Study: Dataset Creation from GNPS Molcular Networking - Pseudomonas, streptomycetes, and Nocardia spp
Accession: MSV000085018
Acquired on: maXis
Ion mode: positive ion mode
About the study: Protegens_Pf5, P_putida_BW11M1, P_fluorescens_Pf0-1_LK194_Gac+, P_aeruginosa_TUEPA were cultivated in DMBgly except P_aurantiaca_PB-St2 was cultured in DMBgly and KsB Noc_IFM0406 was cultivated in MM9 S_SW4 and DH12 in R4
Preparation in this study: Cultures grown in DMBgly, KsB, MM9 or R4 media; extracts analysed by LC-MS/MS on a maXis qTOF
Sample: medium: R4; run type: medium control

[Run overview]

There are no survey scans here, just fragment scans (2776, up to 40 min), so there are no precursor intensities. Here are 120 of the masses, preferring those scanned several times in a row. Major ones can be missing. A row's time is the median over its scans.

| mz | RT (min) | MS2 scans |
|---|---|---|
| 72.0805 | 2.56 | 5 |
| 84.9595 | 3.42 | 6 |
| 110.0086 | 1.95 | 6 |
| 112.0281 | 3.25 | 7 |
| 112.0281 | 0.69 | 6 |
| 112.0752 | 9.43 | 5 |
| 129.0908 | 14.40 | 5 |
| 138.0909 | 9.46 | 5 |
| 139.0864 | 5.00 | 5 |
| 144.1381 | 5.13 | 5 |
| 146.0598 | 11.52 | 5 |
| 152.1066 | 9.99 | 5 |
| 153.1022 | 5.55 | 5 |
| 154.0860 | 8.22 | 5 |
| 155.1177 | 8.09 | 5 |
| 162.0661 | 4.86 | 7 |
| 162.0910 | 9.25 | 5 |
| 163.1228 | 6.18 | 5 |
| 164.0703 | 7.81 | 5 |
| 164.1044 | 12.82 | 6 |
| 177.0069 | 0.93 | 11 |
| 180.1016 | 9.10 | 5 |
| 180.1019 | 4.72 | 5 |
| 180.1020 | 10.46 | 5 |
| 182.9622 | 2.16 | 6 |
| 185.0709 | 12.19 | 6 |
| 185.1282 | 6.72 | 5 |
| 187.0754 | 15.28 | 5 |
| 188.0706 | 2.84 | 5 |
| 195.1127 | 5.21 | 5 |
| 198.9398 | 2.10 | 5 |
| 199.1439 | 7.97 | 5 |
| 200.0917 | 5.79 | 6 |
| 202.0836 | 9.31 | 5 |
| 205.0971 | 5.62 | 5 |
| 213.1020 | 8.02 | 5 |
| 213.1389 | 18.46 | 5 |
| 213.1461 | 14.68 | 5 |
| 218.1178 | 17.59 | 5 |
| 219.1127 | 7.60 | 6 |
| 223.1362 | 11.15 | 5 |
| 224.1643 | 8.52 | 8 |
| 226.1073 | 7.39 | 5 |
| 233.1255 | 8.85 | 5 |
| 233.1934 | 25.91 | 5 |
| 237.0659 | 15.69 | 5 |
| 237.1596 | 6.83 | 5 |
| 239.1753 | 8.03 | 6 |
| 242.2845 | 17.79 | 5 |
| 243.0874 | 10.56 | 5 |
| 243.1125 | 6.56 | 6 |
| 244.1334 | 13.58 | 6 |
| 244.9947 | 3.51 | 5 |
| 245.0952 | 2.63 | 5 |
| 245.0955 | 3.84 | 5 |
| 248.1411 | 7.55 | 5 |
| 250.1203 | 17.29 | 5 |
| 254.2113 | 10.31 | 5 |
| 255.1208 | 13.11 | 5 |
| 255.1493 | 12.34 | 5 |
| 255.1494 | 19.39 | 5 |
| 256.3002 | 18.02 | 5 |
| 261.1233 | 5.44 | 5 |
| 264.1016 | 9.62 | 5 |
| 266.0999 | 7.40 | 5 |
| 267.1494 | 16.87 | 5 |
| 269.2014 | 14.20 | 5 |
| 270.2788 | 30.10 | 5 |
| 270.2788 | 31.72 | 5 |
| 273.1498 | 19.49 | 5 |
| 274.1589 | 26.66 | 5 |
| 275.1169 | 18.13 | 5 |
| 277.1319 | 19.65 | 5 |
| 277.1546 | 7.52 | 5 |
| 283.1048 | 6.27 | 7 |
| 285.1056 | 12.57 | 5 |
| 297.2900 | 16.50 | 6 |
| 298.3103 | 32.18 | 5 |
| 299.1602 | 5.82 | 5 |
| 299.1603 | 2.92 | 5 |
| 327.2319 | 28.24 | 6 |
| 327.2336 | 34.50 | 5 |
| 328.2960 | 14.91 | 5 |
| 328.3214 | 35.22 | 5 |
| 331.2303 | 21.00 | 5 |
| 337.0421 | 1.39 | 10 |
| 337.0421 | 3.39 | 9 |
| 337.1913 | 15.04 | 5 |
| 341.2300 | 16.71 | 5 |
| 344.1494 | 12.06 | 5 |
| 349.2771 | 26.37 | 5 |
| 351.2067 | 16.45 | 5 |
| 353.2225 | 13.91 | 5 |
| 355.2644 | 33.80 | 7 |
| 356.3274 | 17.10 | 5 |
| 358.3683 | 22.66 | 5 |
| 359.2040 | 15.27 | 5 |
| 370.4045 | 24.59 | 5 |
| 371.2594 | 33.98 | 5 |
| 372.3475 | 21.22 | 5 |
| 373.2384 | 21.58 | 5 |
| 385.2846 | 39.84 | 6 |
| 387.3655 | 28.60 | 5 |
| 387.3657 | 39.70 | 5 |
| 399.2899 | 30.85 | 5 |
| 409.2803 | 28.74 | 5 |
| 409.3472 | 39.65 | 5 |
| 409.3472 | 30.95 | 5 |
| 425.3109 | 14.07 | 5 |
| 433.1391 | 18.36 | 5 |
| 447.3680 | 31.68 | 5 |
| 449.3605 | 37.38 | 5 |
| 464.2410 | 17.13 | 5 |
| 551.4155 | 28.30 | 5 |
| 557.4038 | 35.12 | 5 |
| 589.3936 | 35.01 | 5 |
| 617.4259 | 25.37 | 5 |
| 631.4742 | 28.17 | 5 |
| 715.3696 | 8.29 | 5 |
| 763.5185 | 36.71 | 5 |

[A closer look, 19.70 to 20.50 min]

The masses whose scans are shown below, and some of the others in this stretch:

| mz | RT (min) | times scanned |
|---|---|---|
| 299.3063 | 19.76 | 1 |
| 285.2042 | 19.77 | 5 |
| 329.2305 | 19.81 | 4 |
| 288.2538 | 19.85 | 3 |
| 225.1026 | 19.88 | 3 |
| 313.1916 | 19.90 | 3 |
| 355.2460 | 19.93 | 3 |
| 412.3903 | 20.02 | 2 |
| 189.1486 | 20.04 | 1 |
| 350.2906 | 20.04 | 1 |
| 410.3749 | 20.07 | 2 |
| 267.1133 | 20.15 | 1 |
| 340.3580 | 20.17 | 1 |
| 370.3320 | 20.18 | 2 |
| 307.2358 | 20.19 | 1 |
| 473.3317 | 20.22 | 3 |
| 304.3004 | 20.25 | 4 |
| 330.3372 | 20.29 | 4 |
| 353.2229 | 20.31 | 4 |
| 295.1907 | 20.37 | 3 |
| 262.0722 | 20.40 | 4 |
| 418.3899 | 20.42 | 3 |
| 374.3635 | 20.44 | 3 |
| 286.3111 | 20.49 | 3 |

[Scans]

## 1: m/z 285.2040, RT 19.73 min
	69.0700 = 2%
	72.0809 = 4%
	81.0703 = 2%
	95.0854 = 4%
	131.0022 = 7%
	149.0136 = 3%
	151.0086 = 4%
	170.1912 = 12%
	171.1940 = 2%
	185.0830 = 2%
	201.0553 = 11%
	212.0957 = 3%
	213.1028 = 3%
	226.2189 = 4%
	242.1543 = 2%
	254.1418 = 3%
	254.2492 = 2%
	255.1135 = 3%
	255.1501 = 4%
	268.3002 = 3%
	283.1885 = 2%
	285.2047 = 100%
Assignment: By mass alone: 95.0854 C7H11+, 81.0703 C6H9+, 72.0809 C4H10N+, 69.0700 C5H9+.

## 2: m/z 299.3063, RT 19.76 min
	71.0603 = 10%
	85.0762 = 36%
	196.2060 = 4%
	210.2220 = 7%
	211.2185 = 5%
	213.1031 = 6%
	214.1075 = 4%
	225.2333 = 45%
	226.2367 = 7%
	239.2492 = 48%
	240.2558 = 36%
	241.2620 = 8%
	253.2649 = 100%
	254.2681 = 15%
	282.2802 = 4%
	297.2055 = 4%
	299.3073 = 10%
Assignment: Ion C18H39N2O+, likely [M+H]+ of C18H38N2O; structure open. Estimated probability 0.78.
Annotated peaks: 71.0603 C3H7N2+; 85.0762 C4H9N2+; 210.2220 C14H28N+ loss of C4H11NO; 211.2185 C13H27N2+ loss of C5H12O; 225.2333 C14H29N2+ loss of C4H10O; 239.2492 C15H31N2+ loss of C3H8O; 253.2649 C16H33N2+ loss of C2H6O; 282.2802 C18H36NO+ loss of NH3; 299.3073 precursor

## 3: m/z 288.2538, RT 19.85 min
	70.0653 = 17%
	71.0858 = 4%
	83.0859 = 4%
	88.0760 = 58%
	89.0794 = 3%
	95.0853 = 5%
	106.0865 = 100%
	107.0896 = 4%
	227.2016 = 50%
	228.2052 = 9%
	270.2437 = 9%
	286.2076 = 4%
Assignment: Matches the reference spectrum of Lauryl diethanolamide. Formula C16H33NO3, ion [M+H]+, structure CCCCCCCCCCCC(=O)N(CCO)CCO. The spectrum does not place double bonds or branches.
Annotated peaks: 70.0653 C4H8N+; 71.0858 C5H11+; 83.0859 C6H11+; 88.0760 C4H10NO+; 95.0853 C7H11+; 106.0865 C4H12NO2+; 227.2016 C14H27O2+ loss of C2H7NO; 270.2437 C16H32NO2+ loss of H2O

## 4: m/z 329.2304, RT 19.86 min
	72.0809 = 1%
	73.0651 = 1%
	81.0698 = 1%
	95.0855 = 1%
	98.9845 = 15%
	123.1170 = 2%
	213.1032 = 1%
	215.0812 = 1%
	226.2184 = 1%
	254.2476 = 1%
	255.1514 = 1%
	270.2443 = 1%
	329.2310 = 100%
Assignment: By mass alone: 123.1170 C9H15+, 81.0698 C6H9+, 73.0651 C4H9O+, 72.0809 C4H10N+.

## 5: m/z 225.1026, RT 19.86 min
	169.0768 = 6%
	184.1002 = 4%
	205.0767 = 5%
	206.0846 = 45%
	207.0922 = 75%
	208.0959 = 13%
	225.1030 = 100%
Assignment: Composition C14H13N2O+; not identified further. Estimated probability 1.00.
Annotated peaks: 169.0768 C11H9N2+ loss of C3H4O; 206.0846 C14H10N2+•; 207.0922 C14H11N2+ loss of H2O; 225.1030 precursor

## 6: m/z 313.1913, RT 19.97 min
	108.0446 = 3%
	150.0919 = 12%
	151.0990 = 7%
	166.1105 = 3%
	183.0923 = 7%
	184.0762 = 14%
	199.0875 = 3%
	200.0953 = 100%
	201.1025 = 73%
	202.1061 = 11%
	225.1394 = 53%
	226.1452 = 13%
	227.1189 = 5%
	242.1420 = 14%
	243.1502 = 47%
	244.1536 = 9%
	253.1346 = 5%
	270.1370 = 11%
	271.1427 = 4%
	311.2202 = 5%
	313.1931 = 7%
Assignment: Composition C19H25N2O2+; not identified further. Estimated probability 0.96.
Annotated peaks: 150.0919 C9H12NO+; 183.0923 C12H11N2+; 184.0762 C12H10NO+; 200.0953 C12H12N2O+•; 201.1025 C12H13N2O+; 225.1394 C15H17N2+ loss of C4H8O2; 227.1189 C14H15N2O+ loss of C5H10O; 242.1420 C15H18N2O+•; 243.1502 C15H19N2O+ loss of C4H6O; 253.1346 C16H17N2O+ loss of C3H8O; 270.1370 C16H18N2O2+•; 313.1931 precursor

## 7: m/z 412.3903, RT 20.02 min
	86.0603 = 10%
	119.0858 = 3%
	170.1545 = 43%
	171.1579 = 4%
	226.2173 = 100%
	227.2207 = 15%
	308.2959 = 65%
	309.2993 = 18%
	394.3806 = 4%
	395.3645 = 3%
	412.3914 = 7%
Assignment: Ion C24H50N3O2+, likely [M+H]+ of C24H49N3O2; structure open. Estimated probability 0.90.
Annotated peaks: 86.0603 C4H8NO+; 170.1545 C10H20NO+; 226.2173 C14H28NO+; 308.2959 C20H38NO+; 412.3914 precursor

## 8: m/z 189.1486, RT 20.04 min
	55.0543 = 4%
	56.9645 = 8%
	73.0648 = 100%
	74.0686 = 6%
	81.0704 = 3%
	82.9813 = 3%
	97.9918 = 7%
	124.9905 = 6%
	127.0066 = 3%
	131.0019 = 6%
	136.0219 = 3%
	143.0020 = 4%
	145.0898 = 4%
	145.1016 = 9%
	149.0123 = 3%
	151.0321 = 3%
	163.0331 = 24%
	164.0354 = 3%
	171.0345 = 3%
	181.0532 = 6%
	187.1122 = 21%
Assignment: Ion C10H21O3+, likely [M+H]+ of C10H20O3; structure open. Estimated probability 0.80.
Annotated peaks: 55.0543 C4H7+; 73.0648 C4H9O+

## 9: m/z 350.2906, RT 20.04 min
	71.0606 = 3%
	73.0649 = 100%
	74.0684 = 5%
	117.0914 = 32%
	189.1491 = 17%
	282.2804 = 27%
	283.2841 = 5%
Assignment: Candidate ion formulas, none certain: C18H40NO5+, score 0.57. Under C18H40NO5+: assigned ions: 189.1491 C10H21O3+, 117.0914 C6H13O2+, 73.0649 C4H9O+.

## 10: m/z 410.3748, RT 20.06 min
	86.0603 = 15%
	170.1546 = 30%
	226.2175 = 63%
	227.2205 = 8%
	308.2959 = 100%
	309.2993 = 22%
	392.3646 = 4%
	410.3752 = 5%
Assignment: Ion C24H48N3O2+, likely [M+H]+ of C24H47N3O2; structure open. Estimated probability 0.93.
Annotated peaks: 86.0603 C4H8NO+; 170.1546 C10H20NO+; 226.2175 C14H28NO+; 308.2959 C20H38NO+; 410.3752 precursor

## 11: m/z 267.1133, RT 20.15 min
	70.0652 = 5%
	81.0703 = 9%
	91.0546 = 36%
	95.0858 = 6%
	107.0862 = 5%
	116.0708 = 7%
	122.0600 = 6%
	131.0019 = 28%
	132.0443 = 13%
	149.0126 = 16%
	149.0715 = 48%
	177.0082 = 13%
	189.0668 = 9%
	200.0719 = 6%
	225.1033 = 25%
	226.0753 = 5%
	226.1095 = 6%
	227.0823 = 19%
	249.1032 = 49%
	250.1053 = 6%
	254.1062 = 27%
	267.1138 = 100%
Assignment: Ion C16H15N2O2+, likely [M+H]+ of C16H14N2O2; structure open. Estimated probability 0.75.
Annotated peaks: 70.0652 C4H8N+; 81.0703 C6H9+; 91.0546 C7H7+; 107.0862 C8H11+; 122.0600 C7H8NO+; 132.0443 C8H6NO+; 149.0715 C8H9N2O+; 189.0668 C10H9N2O2+ loss of C6H6; 200.0719 C12H10NO2+ loss of C4H5N; 225.1033 C14H13N2O+ loss of C2H2O; 227.0823 C13H11N2O2+ loss of C3H4; 249.1032 C16H13N2O+ loss of H2O; 254.1062 C15H14N2O2+•; 267.1138 precursor

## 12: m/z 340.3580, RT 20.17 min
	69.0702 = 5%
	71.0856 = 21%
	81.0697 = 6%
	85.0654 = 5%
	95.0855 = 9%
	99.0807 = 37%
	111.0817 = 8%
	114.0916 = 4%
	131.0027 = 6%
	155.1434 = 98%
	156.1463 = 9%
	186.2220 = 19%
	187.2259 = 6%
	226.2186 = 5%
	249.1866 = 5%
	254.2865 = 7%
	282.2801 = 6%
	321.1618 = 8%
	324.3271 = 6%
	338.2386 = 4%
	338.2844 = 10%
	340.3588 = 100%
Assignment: Composition C22H46NO+; not identified further. Estimated probability 0.96.
Annotated peaks: 69.0702 C5H9+; 71.0856 C5H11+; 81.0697 C6H9+; 85.0654 C5H9O+; 95.0855 C7H11+; 99.0807 C6H11O+; 111.0817 C7H11O+; 155.1434 C10H19O+; 186.2220 C12H28N+; 282.2801 C18H36NO+ loss of C4H10; 324.3271 C21H42NO+ loss of CH4; 340.3588 precursor

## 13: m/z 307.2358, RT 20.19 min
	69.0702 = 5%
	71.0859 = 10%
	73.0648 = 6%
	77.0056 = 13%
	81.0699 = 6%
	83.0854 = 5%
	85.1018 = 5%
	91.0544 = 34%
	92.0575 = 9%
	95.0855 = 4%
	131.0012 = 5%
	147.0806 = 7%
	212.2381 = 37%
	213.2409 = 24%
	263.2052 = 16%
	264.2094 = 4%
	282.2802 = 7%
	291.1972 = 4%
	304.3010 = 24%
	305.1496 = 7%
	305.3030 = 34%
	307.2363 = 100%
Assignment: Ion formula probably C16H32N2NaO2+. This ion alone may not settle the call.

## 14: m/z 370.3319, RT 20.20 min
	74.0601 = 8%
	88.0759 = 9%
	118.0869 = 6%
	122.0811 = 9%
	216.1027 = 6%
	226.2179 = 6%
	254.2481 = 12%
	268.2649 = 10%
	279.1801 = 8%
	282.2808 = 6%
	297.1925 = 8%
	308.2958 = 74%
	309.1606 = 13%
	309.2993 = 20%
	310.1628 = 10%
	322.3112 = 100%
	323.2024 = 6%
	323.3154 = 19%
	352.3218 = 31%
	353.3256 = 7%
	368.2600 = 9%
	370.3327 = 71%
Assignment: Tentatively N,N-bis(2-hydroxyethyl)octadeca-9,12-dien-1-amine oxide, CCCCCC=CCC=CCCCCCCCC[N+]([O-])(CCO)CCO or a related isomer (C22H43NO3, [M+H]+). Estimated probability 0.58.
Annotated peaks: 74.0601 C3H8NO+; 88.0759 C4H10NO+; 118.0869 C5H12NO2+; 122.0811 C4H12NO3+; 226.2179 C14H28NO+; 254.2481 C16H32NO+; 268.2649 C17H34NO+; 282.2808 C18H36NO+ loss of C4H8O2; 308.2958 C20H38NO+ loss of C2H6O2; 322.3112 C21H40NO+ loss of CH4O2; 352.3218 C22H42NO2+ loss of H2O; 370.3327 precursor

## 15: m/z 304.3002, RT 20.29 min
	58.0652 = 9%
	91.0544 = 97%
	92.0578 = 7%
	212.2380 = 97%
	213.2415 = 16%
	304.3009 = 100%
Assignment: Benzododecinium, CCCCCCCCCCCC[N+](C)(C)Cc1ccccc1 or a close isomer (C21H38N, [M]+). Estimated probability 0.94.
Annotated peaks: 58.0652 C3H8N+; 91.0544 C7H7+; 212.2380 C14H30N+ loss of C7H8; 304.3009 precursor

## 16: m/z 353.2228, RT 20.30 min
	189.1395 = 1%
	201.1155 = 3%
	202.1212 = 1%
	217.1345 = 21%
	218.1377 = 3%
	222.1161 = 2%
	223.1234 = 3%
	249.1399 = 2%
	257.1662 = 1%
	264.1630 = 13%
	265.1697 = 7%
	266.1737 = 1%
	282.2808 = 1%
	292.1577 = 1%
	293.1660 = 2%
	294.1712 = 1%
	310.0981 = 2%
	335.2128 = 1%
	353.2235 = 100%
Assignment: Ion formula probably C22H29N2O2+. Estimated probability 0.53.
Annotated peaks: 189.1395 C12H17N2+; 201.1155 C13H15NO+•; 217.1345 C13H17N2O+; 223.1234 C15H15N2+; 249.1399 C17H17N2+; 257.1662 C16H21N2O+ loss of C6H8O; 264.1630 C18H20N2+•; 265.1697 C18H21N2+ loss of C4H8O2; 293.1660 C19H21N2O+ loss of C3H8O; 353.2235 precursor

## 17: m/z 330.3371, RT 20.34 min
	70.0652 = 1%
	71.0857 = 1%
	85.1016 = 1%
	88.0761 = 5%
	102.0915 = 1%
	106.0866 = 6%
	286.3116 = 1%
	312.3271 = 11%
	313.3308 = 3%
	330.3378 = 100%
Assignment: Composition C20H44NO2+; not identified further. Estimated probability 1.00.
Annotated peaks: 71.0857 C5H11+; 85.1016 C6H13+; 286.3116 C18H40NO+ loss of C2H4O; 312.3271 C20H42NO+ loss of H2O; 330.3378 precursor

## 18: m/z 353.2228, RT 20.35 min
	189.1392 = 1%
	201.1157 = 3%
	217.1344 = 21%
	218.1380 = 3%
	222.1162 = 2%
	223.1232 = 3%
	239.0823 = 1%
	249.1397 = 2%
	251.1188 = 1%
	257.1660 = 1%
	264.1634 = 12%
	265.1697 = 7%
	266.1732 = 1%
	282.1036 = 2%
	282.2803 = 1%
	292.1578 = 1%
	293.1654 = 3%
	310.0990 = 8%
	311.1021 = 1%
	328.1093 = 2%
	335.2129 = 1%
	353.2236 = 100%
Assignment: Ion formula probably C22H29N2O2+. Estimated probability 0.53.
Annotated peaks: 189.1392 C12H17N2+; 201.1157 C13H15NO+•; 217.1344 C13H17N2O+; 223.1232 C15H15N2+; 239.0823 C14H11N2O2+; 249.1397 C17H17N2+; 264.1634 C18H20N2+•; 265.1697 C18H21N2+ loss of C4H8O2; 293.1654 C19H21N2O+ loss of C3H8O; 335.2129 C22H27N2O+ loss of H2O; 353.2236 precursor

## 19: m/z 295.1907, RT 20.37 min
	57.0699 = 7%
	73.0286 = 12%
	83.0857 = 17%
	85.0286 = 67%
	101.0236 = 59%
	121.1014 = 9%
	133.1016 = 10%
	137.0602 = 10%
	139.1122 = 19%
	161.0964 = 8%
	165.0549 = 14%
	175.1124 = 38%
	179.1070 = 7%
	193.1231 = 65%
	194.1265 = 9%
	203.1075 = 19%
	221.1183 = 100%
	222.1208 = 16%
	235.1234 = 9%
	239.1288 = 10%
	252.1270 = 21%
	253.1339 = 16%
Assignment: Ion C17H27O4+, likely [M+H]+ of C17H26O4; structure open. Estimated probability 0.85.
Annotated peaks: 57.0699 C4H9+; 73.0286 C3H5O2+; 83.0857 C6H11+; 85.0286 C4H5O2+; 101.0236 C4H5O3+; 121.1014 C9H13+; 133.1016 C10H13+; 137.0602 C8H9O2+; 139.1122 C9H15O+; 161.0964 C11H13O+; 165.0549 C9H9O3+; 175.1124 C12H15O+; 179.1070 C11H15O2+; 193.1231 C12H17O2+; 221.1183 C13H17O3+ loss of C4H10O; 239.1288 C13H19O4+ loss of C4H8

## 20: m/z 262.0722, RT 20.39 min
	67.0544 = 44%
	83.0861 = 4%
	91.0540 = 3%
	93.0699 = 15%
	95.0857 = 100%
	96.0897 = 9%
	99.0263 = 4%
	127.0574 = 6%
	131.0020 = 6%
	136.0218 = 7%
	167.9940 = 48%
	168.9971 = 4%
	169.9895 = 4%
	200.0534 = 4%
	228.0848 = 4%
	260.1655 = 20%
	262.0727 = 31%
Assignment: Ion C14H16NS2+, likely [M+H]+ of C14H15NS2; structure open. Estimated probability 0.93. Class: Benzothiazoles.
Annotated peaks: 67.0544 C5H7+; 83.0861 C6H11+; 93.0699 C7H9+; 95.0857 C7H11+; 127.0574 C7H11S+; 136.0218 C7H6NS+; 167.9940 C7H6NS2+ loss of C7H10; 200.0534 C12H10NS+ loss of C2H6S; 262.0727 precursor

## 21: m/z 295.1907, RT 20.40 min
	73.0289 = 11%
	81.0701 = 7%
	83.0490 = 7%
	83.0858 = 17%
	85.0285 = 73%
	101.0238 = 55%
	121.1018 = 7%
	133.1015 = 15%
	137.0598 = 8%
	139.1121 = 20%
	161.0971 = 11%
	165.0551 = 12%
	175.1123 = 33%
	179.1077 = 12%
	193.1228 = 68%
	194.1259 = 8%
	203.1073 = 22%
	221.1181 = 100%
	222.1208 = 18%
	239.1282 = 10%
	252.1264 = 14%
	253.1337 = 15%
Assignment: Ion C17H27O4+, likely [M+H]+ of C17H26O4; structure open. Estimated probability 0.85.
Annotated peaks: 73.0289 C3H5O2+; 81.0701 C6H9+; 83.0490 C5H7O+; 83.0858 C6H11+; 85.0285 C4H5O2+; 101.0238 C4H5O3+; 121.1018 C9H13+; 133.1015 C10H13+; 137.0598 C8H9O2+; 139.1121 C9H15O+; 161.0971 C11H13O+; 165.0551 C9H9O3+; 175.1123 C12H15O+; 179.1077 C11H15O2+; 193.1228 C12H17O2+; 221.1181 C13H17O3+ loss of C4H10O; 239.1282 C13H19O4+ loss of C4H8

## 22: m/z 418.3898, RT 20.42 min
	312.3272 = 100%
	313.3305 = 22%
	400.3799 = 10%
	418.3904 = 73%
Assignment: Ion C24H52NO4+, likely [M+H]+ of C24H51NO4; structure open. Estimated probability 0.93.
Annotated peaks: 312.3272 C20H42NO+; 400.3799 C24H50NO3+ loss of H2O; 418.3904 precursor
Chance of each structure for C24H51NO4 [M+H]+: 0.20 CCCCCCCCCCCCCCCCN(CCO)CCOCCOCCO (in silico); 0.80 other

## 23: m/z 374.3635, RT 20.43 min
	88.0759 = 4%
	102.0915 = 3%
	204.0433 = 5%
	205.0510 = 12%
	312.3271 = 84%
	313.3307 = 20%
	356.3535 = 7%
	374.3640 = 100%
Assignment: Tentatively 2-[hexadecyl-[2-(2-hydroxyethoxy)ethyl]amino]ethanol, CCCCCCCCCCCCCCCCN(CCO)CCOCCO or a related isomer (C22H47NO3, [M+H]+). Estimated probability 0.50.
Annotated peaks: 88.0759 C4H10NO+; 312.3271 C20H42NO+ loss of C2H6O2; 356.3535 C22H46NO2+ loss of H2O; 374.3640 precursor
Chance of each structure for C22H47NO3 [M+H]+: 0.42 2-[hexadecyl-[2-(2-hydroxyethoxy)ethyl]amino]ethanol, CCCCCCCCCCCCCCCCN(CCO)CCOCCO; 0.58 other

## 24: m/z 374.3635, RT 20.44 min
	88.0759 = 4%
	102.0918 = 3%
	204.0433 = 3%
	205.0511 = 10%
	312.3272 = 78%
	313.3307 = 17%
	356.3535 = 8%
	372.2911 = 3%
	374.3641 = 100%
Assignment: Tentatively 2-[hexadecyl-[2-(2-hydroxyethoxy)ethyl]amino]ethanol, CCCCCCCCCCCCCCCCN(CCO)CCOCCO or a related isomer (C22H47NO3, [M+H]+). Estimated probability 0.58.
Annotated peaks: 88.0759 C4H10NO+; 312.3272 C20H42NO+ loss of C2H6O2; 356.3535 C22H46NO2+ loss of H2O; 374.3641 precursor

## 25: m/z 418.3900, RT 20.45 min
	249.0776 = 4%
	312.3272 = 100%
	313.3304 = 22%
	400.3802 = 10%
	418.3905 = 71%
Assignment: Ion C24H52NO4+, likely [M+H]+ of C24H51NO4; structure open. Estimated probability 0.93. Class: Organonitrogen compounds.
Annotated peaks: 312.3272 C20H42NO+; 400.3802 C24H50NO3+ loss of H2O; 418.3905 precursor
Chance of each structure for C24H51NO4 [M+H]+: 0.20 CCCCCCCCCCCCCCCCN(CCO)CCOCCOCCO (in silico); 0.80 other

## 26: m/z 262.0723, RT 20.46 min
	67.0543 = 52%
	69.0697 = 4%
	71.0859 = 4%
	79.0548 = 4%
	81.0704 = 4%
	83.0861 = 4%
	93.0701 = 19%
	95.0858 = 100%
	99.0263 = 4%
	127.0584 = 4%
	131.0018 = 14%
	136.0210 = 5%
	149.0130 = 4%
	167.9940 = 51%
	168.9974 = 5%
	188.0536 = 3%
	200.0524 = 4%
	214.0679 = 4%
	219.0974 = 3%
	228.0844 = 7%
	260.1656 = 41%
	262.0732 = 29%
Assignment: Ion C14H16NS2+, likely [M+H]+ of C14H15NS2; structure open. Estimated probability 0.93.
Annotated peaks: 67.0543 C5H7+; 81.0704 C6H9+; 83.0861 C6H11+; 93.0701 C7H9+; 95.0858 C7H11+; 136.0210 C7H6NS+; 167.9940 C7H6NS2+ loss of C7H10; 214.0679 C13H12NS+ loss of CH4S; 228.0844 C14H14NS+ loss of H2S; 262.0732 precursor

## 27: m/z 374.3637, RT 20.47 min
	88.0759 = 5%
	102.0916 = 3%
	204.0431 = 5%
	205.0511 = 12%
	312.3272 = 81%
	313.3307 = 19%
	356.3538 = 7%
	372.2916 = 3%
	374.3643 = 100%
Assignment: Ion C22H48NO3+, likely [M+H]+ of C22H47NO3; structure open. Estimated probability 0.97.
Annotated peaks: 88.0759 C4H10NO+; 312.3272 C20H42NO+ loss of C2H6O2; 356.3538 C22H46NO2+ loss of H2O; 374.3643 precursor
Chance of each structure for C22H47NO3 [M+H]+: 0.42 2-[hexadecyl-[2-(2-hydroxyethoxy)ethyl]amino]ethanol, CCCCCCCCCCCCCCCCN(CCO)CCOCCO; 0.58 other

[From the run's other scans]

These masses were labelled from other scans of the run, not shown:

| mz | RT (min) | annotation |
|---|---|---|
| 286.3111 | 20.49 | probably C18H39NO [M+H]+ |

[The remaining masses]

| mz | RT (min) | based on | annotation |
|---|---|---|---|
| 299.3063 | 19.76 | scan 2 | probably C18H38N2O [M+H]+ |
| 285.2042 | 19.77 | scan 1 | unknown |
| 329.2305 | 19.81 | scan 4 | unknown |
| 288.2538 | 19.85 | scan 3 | putatively Lauryl diethanolamide or an isomer, C16H33NO3 [M+H]+, usually a lab contaminant |
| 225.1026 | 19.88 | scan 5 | C14H13N2O+ |
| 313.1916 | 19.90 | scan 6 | C19H25N2O2+ |
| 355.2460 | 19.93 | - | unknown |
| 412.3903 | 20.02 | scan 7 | probably C24H49N3O2 [M+H]+ |
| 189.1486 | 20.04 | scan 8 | probably C10H20O3 [M+H]+ |
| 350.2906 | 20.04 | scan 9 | unknown |
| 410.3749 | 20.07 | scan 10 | probably C24H47N3O2 [M+H]+ |
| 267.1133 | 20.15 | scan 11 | probably C16H14N2O2 [M+H]+ |
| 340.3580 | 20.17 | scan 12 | C22H46NO+ |
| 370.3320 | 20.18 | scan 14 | tentatively N,N-bis(2-hydroxyethyl)octadeca-9,12-dien-1-amine oxide or an isomer, C22H43NO3 [M+H]+ |
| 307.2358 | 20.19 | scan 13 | tentatively C16H32N2NaO2+ |
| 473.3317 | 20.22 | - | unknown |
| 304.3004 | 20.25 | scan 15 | Benzododecinium or an isomer, C21H38N [M]+, usually a lab contaminant |
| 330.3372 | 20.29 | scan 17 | C20H44NO2+ |
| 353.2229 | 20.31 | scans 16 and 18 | tentatively C22H29N2O2+ |
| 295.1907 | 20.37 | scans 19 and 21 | probably C17H26O4 [M+H]+ |
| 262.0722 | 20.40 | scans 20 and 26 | probably C14H15NS2 [M+H]+ |
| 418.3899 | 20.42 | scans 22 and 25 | probably C24H51NO4 [M+H]+ |
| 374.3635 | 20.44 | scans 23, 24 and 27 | tentatively 2-[hexadecyl-[2-(2-hydroxyethoxy)ethyl]amino]ethanol or an isomer, C22H47NO3 [M+H]+, usually a lab contaminant |